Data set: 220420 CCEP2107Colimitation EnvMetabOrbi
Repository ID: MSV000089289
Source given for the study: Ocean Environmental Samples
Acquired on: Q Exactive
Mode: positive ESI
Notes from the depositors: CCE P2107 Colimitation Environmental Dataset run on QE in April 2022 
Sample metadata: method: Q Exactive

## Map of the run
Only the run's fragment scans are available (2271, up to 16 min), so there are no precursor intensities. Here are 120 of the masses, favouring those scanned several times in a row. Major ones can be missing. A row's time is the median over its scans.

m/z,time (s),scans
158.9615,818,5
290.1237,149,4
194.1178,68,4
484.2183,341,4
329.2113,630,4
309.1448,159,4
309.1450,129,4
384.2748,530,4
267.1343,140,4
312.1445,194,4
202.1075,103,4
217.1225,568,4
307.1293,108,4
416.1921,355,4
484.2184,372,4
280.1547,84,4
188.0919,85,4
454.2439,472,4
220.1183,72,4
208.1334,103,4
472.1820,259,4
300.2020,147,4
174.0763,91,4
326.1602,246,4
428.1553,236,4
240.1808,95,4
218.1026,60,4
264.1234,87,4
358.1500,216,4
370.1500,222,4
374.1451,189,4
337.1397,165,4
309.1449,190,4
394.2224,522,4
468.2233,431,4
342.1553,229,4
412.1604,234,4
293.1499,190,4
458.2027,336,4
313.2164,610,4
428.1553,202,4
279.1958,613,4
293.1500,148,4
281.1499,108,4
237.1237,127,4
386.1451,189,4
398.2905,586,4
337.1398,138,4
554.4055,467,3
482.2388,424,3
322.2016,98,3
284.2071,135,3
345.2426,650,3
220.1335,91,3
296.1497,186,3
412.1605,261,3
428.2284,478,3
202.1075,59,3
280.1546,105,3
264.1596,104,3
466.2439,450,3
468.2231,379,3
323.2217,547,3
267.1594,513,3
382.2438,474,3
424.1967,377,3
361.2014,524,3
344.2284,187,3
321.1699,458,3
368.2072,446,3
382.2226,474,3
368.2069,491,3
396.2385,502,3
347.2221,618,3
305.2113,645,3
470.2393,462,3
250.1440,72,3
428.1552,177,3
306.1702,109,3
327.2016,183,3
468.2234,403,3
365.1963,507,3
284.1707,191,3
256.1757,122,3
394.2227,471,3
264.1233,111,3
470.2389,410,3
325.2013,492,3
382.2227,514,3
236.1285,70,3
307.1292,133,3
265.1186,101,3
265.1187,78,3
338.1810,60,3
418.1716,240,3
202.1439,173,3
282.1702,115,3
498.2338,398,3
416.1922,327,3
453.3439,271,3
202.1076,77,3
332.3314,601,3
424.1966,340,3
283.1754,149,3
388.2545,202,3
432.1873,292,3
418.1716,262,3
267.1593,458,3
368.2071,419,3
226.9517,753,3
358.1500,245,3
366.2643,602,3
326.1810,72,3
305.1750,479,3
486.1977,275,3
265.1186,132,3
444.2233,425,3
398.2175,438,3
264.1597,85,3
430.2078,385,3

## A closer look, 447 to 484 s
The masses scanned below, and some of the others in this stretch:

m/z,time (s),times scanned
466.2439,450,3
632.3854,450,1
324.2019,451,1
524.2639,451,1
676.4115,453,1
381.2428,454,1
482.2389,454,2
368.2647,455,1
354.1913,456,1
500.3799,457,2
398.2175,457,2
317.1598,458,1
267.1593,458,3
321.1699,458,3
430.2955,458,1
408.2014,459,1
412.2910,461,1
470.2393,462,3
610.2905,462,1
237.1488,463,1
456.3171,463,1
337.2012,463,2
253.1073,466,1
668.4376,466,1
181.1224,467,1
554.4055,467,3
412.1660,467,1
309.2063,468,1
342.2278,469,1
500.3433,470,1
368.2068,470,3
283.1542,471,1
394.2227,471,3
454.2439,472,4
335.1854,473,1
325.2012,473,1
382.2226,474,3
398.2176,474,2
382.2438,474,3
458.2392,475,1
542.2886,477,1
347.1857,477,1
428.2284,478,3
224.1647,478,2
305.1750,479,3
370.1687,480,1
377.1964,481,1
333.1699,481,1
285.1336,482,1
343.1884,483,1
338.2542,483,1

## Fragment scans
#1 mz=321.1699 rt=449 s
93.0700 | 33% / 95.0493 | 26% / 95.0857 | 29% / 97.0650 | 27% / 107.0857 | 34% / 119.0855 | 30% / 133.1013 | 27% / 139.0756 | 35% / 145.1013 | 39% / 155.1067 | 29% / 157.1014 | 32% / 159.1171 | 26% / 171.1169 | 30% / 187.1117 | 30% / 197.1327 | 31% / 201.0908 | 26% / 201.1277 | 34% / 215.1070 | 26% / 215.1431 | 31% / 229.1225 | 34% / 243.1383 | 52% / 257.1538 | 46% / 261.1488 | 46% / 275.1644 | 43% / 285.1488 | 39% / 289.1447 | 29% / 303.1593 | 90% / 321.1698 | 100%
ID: Fragments: 303.1593 C18H23O4+, 275.1644 C17H23O3+, 261.1488 C16H21O3+, 257.1538 C17H21O2+, 243.1383 C16H19O2+, 145.1013 C11H13+. Ion formula C18H25O5+; adduct and structure open. Estimated probability 1.00.

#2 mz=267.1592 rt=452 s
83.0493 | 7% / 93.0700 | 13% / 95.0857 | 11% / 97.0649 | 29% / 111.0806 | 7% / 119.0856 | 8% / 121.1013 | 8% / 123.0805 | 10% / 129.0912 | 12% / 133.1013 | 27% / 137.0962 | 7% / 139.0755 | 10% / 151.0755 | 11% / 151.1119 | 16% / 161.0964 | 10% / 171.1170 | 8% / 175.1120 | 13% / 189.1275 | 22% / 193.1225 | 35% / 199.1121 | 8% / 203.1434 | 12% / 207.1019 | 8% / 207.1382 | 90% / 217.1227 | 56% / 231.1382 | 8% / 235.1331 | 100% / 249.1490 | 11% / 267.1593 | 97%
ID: Ion formula C15H23O4+; adduct and structure open. Estimated probability 1.00.

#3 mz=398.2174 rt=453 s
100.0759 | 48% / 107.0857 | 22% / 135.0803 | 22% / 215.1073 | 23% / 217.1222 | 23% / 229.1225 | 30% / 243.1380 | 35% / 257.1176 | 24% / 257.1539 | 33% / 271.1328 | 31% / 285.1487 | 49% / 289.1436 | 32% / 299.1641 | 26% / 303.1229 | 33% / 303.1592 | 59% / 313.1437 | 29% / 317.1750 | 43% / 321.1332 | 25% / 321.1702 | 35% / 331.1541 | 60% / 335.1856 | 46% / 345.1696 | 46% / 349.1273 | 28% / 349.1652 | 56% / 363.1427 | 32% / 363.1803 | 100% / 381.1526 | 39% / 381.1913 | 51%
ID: Fragment formulas: 363.1803 C20H27O6+, 331.1541 C19H23O5+, 303.1592 C18H23O4+. Ion formula C20H32NO7+; adduct and structure open. Estimated probability 1.00.

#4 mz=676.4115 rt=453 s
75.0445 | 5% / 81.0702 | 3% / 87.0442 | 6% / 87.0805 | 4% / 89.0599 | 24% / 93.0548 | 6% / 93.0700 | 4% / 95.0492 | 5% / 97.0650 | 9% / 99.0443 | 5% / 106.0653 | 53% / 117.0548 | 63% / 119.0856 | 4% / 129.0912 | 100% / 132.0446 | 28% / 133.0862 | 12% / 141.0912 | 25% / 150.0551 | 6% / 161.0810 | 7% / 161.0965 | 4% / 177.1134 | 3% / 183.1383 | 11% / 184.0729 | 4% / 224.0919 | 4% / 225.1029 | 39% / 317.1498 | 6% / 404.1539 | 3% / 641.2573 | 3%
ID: Fragment formulas: 183.1383 C11H19O2+, 141.0912 C8H13O2+, 133.0862 C6H13O3+, 129.0912 C7H13O2+, 117.0548 C5H9O3+, 89.0599 C4H9O2+. Ion formula C30H62NO15+; adduct and structure open. Estimated probability 0.99. Likely class: Carboxylic acids and derivatives.

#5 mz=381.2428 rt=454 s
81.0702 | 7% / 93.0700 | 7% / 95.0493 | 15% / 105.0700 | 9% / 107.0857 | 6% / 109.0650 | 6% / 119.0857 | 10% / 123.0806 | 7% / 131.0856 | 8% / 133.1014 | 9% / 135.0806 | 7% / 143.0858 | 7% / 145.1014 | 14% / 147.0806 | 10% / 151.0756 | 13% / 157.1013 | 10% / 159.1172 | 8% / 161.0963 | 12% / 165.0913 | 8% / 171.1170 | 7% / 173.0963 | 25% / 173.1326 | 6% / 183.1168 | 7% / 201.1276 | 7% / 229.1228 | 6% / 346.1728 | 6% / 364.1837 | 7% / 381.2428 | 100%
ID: Assigned ions: 173.0963 C12H13O+, 95.0493 C6H7O+. Ion formula C25H33O3+; adduct and structure open. Estimated probability 0.96.

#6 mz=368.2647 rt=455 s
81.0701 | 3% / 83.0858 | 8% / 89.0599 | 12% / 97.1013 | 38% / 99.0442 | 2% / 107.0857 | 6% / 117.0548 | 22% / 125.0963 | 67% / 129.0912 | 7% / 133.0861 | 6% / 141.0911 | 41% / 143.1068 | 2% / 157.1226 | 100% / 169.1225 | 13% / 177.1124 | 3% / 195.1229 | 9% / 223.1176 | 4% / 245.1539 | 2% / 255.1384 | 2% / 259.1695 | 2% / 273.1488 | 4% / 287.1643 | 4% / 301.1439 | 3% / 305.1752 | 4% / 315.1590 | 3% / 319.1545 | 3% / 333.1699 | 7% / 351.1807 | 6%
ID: Assigned product ions: 169.1225 C10H17O2+, 157.1226 C9H17O2+, 141.0911 C8H13O2+, 125.0963 C8H13O+, 117.0548 C5H9O3+, 97.1013 C7H13+. Ion C17H38NO7+, likely [M+NH4]+ of C17H34O7; structure open. Estimated probability 0.96.

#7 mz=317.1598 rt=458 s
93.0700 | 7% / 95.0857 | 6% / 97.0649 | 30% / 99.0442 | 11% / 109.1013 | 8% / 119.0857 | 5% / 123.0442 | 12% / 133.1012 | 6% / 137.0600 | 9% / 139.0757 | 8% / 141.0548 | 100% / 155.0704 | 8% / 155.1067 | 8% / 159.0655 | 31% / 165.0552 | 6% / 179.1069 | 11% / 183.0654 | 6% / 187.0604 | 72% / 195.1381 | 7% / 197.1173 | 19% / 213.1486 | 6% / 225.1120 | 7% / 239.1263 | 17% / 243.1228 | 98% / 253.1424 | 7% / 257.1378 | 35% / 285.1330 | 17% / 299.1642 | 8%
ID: Precursor loses CH4O to 285.1330, C2H4O2 to 257.1378. Assigned product ions: 243.1228 C12H19O5+, 187.0604 C8H11O5+, 141.0548 C7H9O3+. Ion C15H25O7+, likely [M+H]+ of C15H24O7; structure open. Estimated probability 0.90.

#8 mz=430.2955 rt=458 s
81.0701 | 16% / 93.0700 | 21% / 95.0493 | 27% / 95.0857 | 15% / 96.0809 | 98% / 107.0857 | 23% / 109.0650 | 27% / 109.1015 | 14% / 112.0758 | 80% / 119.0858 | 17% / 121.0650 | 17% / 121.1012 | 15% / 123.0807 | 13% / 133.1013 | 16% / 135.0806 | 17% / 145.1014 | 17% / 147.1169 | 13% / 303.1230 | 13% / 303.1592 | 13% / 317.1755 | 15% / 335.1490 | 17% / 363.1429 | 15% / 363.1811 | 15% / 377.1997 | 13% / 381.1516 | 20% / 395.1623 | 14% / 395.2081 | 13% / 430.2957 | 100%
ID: Fragments: 112.0758 C6H10NO+, 109.0650 C7H9O+, 96.0809 C6H10N+, 95.0493 C6H7O+. Ion formula C26H40NO4+; adduct and structure open. Estimated probability 0.98.

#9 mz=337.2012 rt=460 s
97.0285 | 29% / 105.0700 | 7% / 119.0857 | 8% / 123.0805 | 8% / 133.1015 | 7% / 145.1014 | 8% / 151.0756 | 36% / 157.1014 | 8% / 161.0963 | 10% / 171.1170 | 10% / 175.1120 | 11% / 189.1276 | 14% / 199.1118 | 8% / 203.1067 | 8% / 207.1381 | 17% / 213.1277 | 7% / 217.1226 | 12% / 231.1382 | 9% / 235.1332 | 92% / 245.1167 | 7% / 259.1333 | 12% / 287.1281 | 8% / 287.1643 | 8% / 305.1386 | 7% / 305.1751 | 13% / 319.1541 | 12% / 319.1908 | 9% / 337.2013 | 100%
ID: Ion formula C19H29O5+; adduct and structure open. Estimated probability 0.99.

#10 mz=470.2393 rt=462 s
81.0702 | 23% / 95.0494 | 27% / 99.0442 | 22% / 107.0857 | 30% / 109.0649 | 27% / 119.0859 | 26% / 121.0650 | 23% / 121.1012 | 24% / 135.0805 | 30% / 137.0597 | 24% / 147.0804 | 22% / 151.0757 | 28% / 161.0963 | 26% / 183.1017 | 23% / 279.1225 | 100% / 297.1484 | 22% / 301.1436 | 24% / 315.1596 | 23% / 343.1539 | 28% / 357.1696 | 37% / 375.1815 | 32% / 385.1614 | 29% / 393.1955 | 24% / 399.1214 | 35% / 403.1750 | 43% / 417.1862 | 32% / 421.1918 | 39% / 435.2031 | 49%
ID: Fragments: 435.2031 C23H31O8+, 403.1750 C22H27O7+, 375.1815 C21H27O6+, 357.1696 C21H25O5+, 279.1225 C15H19O5+, 107.0857 C8H11+. Ion C23H36NO9+, likely [M+NH4]+ of C23H32O9; structure open. Estimated probability 0.96.

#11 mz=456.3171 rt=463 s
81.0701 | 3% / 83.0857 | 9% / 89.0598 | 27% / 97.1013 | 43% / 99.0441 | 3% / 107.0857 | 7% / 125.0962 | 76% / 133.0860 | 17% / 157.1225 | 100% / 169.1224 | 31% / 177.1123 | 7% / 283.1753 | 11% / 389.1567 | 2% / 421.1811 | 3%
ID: Assigned product ions: 169.1224 C10H17O2+, 157.1225 C9H17O2+, 133.0860 C6H13O3+, 125.0962 C8H13O+, 97.1013 C7H13+, 89.0598 C4H9O2+. Ion C21H46NO9+, likely [M+NH4]+ of C21H42O9; structure open. Estimated probability 0.99.

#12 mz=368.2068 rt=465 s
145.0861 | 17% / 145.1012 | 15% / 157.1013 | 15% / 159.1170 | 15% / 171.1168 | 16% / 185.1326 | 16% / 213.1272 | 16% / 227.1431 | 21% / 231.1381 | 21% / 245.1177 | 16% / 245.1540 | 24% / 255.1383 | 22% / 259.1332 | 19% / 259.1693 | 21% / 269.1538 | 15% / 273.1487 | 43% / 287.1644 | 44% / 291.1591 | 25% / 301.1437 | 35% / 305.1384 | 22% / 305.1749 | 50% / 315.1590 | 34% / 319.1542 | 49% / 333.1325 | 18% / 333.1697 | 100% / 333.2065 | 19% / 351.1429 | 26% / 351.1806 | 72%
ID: Peaks explained: 351.1806 C19H27O6+, 333.1697 C19H25O5+. Ion C19H30NO6+, likely [M+NH4]+ of C19H26O6; structure open. Estimated probability 0.99.

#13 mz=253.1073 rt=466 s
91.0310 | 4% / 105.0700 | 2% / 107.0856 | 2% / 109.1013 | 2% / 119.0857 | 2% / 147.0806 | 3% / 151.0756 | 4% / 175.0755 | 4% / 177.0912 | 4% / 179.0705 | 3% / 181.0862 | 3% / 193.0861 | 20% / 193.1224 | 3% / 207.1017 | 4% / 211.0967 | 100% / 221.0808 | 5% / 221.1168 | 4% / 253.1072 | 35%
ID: Fragment formulas: 221.0808 C12H13O4+, 211.0967 C11H15O4+, 193.0861 C11H13O3+. Ion formula C13H17O5+; adduct and structure open. Estimated probability 1.00.

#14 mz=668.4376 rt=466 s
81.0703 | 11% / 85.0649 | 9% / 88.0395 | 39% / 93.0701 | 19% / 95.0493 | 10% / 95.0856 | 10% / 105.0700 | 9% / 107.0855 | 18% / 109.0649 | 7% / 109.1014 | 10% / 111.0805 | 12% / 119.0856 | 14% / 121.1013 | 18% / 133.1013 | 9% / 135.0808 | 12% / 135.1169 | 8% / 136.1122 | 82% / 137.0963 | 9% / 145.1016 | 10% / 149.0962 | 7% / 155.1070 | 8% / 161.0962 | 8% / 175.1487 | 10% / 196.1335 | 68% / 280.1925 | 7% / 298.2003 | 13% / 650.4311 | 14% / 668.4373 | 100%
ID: Peaks explained: 196.1335 C11H18NO2+, 136.1122 C9H14N+, 88.0395 C3H6NO2+. Ion formula C36H62NO10+; adduct and structure open. Estimated probability 0.92.

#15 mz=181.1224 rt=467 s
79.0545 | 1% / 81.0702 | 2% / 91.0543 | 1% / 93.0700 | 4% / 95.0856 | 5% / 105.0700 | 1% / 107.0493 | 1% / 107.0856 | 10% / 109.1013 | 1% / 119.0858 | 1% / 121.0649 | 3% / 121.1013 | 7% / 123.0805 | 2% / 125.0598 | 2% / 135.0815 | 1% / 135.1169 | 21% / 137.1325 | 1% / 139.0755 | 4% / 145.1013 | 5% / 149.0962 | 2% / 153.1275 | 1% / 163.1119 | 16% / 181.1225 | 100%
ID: The precursor loses H2O (water) to 163.1119, CH2O2 (formic acid (or H2O + CO)) to 135.1169, C3H6O2 (methyl acetate or propionic acid) to 107.0856. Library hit: Dihydroactinidiolide; C11H16O2; [M+H]+; CC1(C)CCCC2(C)OC(=O)C=C12.

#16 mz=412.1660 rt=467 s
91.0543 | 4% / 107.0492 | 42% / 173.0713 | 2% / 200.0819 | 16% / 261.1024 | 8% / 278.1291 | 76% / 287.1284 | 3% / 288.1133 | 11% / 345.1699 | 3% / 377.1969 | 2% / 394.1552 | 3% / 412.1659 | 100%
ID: Putatively Coelenteramide (C25H21N3O3, [M+H]+): c1cc(O)ccc1-c1cnc(N=C(O)Cc2ccc(O)cc2)c(Cc2ccccc2)n1 Stereochemistry is not determined.

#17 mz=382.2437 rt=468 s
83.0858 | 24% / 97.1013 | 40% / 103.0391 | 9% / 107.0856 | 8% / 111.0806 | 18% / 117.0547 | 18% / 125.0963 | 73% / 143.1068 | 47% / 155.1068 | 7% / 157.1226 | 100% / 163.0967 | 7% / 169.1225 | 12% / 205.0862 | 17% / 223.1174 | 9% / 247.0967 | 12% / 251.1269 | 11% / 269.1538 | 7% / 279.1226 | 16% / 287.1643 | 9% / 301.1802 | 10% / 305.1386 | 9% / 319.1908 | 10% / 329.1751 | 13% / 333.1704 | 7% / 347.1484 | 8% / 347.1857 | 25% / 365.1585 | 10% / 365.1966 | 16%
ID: Fragments: 157.1226 C9H17O2+, 143.1068 C8H15O2+, 125.0963 C8H13O+. Ion C17H36NO8+, likely [M+NH4]+ of C17H32O8; structure open. Estimated probability 0.96.

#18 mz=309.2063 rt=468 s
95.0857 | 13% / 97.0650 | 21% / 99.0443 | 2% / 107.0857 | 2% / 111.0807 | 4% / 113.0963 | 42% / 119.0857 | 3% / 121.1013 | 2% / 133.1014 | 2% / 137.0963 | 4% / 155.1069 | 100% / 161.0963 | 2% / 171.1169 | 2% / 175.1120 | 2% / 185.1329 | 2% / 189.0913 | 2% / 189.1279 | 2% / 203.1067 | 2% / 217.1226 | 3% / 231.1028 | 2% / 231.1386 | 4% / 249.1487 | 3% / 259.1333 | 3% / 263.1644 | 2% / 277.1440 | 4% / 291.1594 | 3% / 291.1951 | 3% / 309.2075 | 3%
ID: Assigned ions: 155.1069 C9H15O2+, 113.0963 C7H13O+, 97.0650 C6H9O+, 95.0857 C7H11+. Ion formula C18H29O4+; adduct and structure open. Estimated probability 1.00.

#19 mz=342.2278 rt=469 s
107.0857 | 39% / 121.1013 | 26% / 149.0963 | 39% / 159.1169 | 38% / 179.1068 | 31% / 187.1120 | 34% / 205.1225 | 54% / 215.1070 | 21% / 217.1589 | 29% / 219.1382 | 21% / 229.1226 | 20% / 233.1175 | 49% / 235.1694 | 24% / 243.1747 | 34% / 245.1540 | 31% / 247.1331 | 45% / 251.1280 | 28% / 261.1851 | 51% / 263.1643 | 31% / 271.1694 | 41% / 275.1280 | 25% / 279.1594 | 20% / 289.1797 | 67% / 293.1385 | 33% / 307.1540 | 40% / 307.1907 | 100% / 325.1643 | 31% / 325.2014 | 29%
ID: Assigned product ions: 307.1907 C18H27O4+, 289.1797 C18H25O3+, 261.1851 C17H25O2+, 247.1331 C15H19O3+. Ion C18H32NO5+, likely [M+NH4]+ of C18H28O5; structure open. Estimated probability 0.99.

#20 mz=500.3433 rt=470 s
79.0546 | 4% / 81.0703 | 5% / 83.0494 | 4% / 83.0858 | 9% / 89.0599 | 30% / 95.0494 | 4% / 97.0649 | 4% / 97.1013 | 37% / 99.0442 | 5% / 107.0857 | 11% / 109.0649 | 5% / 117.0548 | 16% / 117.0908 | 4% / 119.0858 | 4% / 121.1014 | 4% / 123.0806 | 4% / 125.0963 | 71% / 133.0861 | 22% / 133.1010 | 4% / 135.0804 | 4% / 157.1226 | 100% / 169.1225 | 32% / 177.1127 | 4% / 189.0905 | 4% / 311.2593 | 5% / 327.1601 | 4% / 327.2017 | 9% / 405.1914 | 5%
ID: Ion C23H50NO10+, likely [M+NH4]+ of C23H46O10; structure open. Estimated probability 0.98.

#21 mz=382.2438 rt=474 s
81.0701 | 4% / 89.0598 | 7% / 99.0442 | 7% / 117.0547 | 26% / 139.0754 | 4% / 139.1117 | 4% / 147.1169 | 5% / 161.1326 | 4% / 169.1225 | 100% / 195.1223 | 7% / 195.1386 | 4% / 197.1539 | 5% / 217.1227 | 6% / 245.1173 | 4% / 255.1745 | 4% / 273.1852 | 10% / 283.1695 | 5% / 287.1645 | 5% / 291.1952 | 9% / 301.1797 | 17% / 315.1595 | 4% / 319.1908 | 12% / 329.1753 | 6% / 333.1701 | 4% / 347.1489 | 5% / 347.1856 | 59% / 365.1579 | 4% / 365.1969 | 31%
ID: Ion formula C17H36NO8+; adduct and structure open. This scan alone may not settle the call. Much of the strong signal is not assigned to this ion.

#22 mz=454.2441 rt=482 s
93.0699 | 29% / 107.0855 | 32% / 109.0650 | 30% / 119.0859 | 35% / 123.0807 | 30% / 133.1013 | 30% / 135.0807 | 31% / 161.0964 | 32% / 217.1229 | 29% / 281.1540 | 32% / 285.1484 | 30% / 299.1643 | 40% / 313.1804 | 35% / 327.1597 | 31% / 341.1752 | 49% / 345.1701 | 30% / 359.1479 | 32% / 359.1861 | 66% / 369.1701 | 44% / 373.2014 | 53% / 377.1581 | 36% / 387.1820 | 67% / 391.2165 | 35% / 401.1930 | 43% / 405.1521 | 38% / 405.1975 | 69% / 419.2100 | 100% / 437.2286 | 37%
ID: Assigned ions: 373.2014 C22H29O5+, 369.1701 C22H25O5+, 359.1861 C21H27O5+, 341.1752 C21H25O4+. Ion C23H36NO8+, likely [M+NH4]+ of C23H32O8; structure open. Estimated probability 0.97.

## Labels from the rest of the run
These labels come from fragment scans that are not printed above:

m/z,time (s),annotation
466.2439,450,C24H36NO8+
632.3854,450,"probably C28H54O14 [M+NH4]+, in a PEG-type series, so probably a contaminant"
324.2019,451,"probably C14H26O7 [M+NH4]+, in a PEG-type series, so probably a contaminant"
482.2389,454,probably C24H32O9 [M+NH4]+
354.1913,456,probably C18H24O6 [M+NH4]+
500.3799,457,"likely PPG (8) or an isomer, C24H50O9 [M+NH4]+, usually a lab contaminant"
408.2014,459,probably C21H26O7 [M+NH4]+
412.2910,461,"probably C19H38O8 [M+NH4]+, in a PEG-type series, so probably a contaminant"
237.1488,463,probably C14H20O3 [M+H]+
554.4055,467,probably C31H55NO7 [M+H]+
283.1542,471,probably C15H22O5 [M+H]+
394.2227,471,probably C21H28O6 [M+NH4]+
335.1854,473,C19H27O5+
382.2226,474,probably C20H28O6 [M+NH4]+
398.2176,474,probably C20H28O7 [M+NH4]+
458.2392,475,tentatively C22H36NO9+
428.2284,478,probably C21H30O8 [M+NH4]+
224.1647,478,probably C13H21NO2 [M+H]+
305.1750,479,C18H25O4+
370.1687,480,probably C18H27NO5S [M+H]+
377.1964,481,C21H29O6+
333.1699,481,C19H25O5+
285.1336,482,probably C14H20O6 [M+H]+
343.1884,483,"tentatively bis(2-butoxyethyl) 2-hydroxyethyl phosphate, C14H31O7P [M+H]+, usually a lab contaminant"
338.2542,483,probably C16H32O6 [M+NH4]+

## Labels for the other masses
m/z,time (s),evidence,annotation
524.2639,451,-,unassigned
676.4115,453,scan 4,"C30H62NO15+, in a PEG-type series, so probably a contaminant"
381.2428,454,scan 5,C25H33O3+
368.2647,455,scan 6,"probably C17H34O7 [M+NH4]+, in a PEG-type series, so probably a contaminant"
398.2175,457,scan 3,C20H32NO7+
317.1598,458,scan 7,probably C15H24O7 [M+H]+
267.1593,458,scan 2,C15H23O4+
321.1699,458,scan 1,C18H25O5+
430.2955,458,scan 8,C26H40NO4+
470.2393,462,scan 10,probably C23H32O9 [M+NH4]+
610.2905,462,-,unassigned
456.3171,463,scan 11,"probably C21H42O9 [M+NH4]+, in a PEG-type series, so probably a contaminant"
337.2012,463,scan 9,C19H29O5+
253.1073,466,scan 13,C13H17O5+
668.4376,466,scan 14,C36H62NO10+
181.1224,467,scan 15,"putatively Dihydroactinidiolide, C11H16O2 [M+H]+"
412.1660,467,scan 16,"putatively Coelenteramide, C25H21N3O3 [M+H]+"
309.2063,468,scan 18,C18H29O4+
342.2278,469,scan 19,probably C18H28O5 [M+NH4]+
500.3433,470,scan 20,"probably C23H46O10 [M+NH4]+, in a PEG-type series, so probably a contaminant"
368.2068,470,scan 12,probably C19H26O6 [M+NH4]+
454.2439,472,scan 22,probably C23H32O8 [M+NH4]+
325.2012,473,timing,probably [M+H]+ of the molecule that gives 342.2278 (C18H28O5)
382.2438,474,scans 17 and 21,"probably C17H32O8 [M+NH4]+, in a PEG-type series, so probably a contaminant"
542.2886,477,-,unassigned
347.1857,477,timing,probably [M+H-H2O]+ of the molecule that gives 382.2226 (C20H28O6)

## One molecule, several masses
- At 469 s, 2 masses probably come from one molecule, C18H28O5: 342.2278 [M+NH4]+ and 325.2012 [M+H]+.
- At 474 s, 2 masses probably come from one molecule, C20H28O6: 382.2226 [M+NH4]+ and 347.1857 [M+H-H2O]+.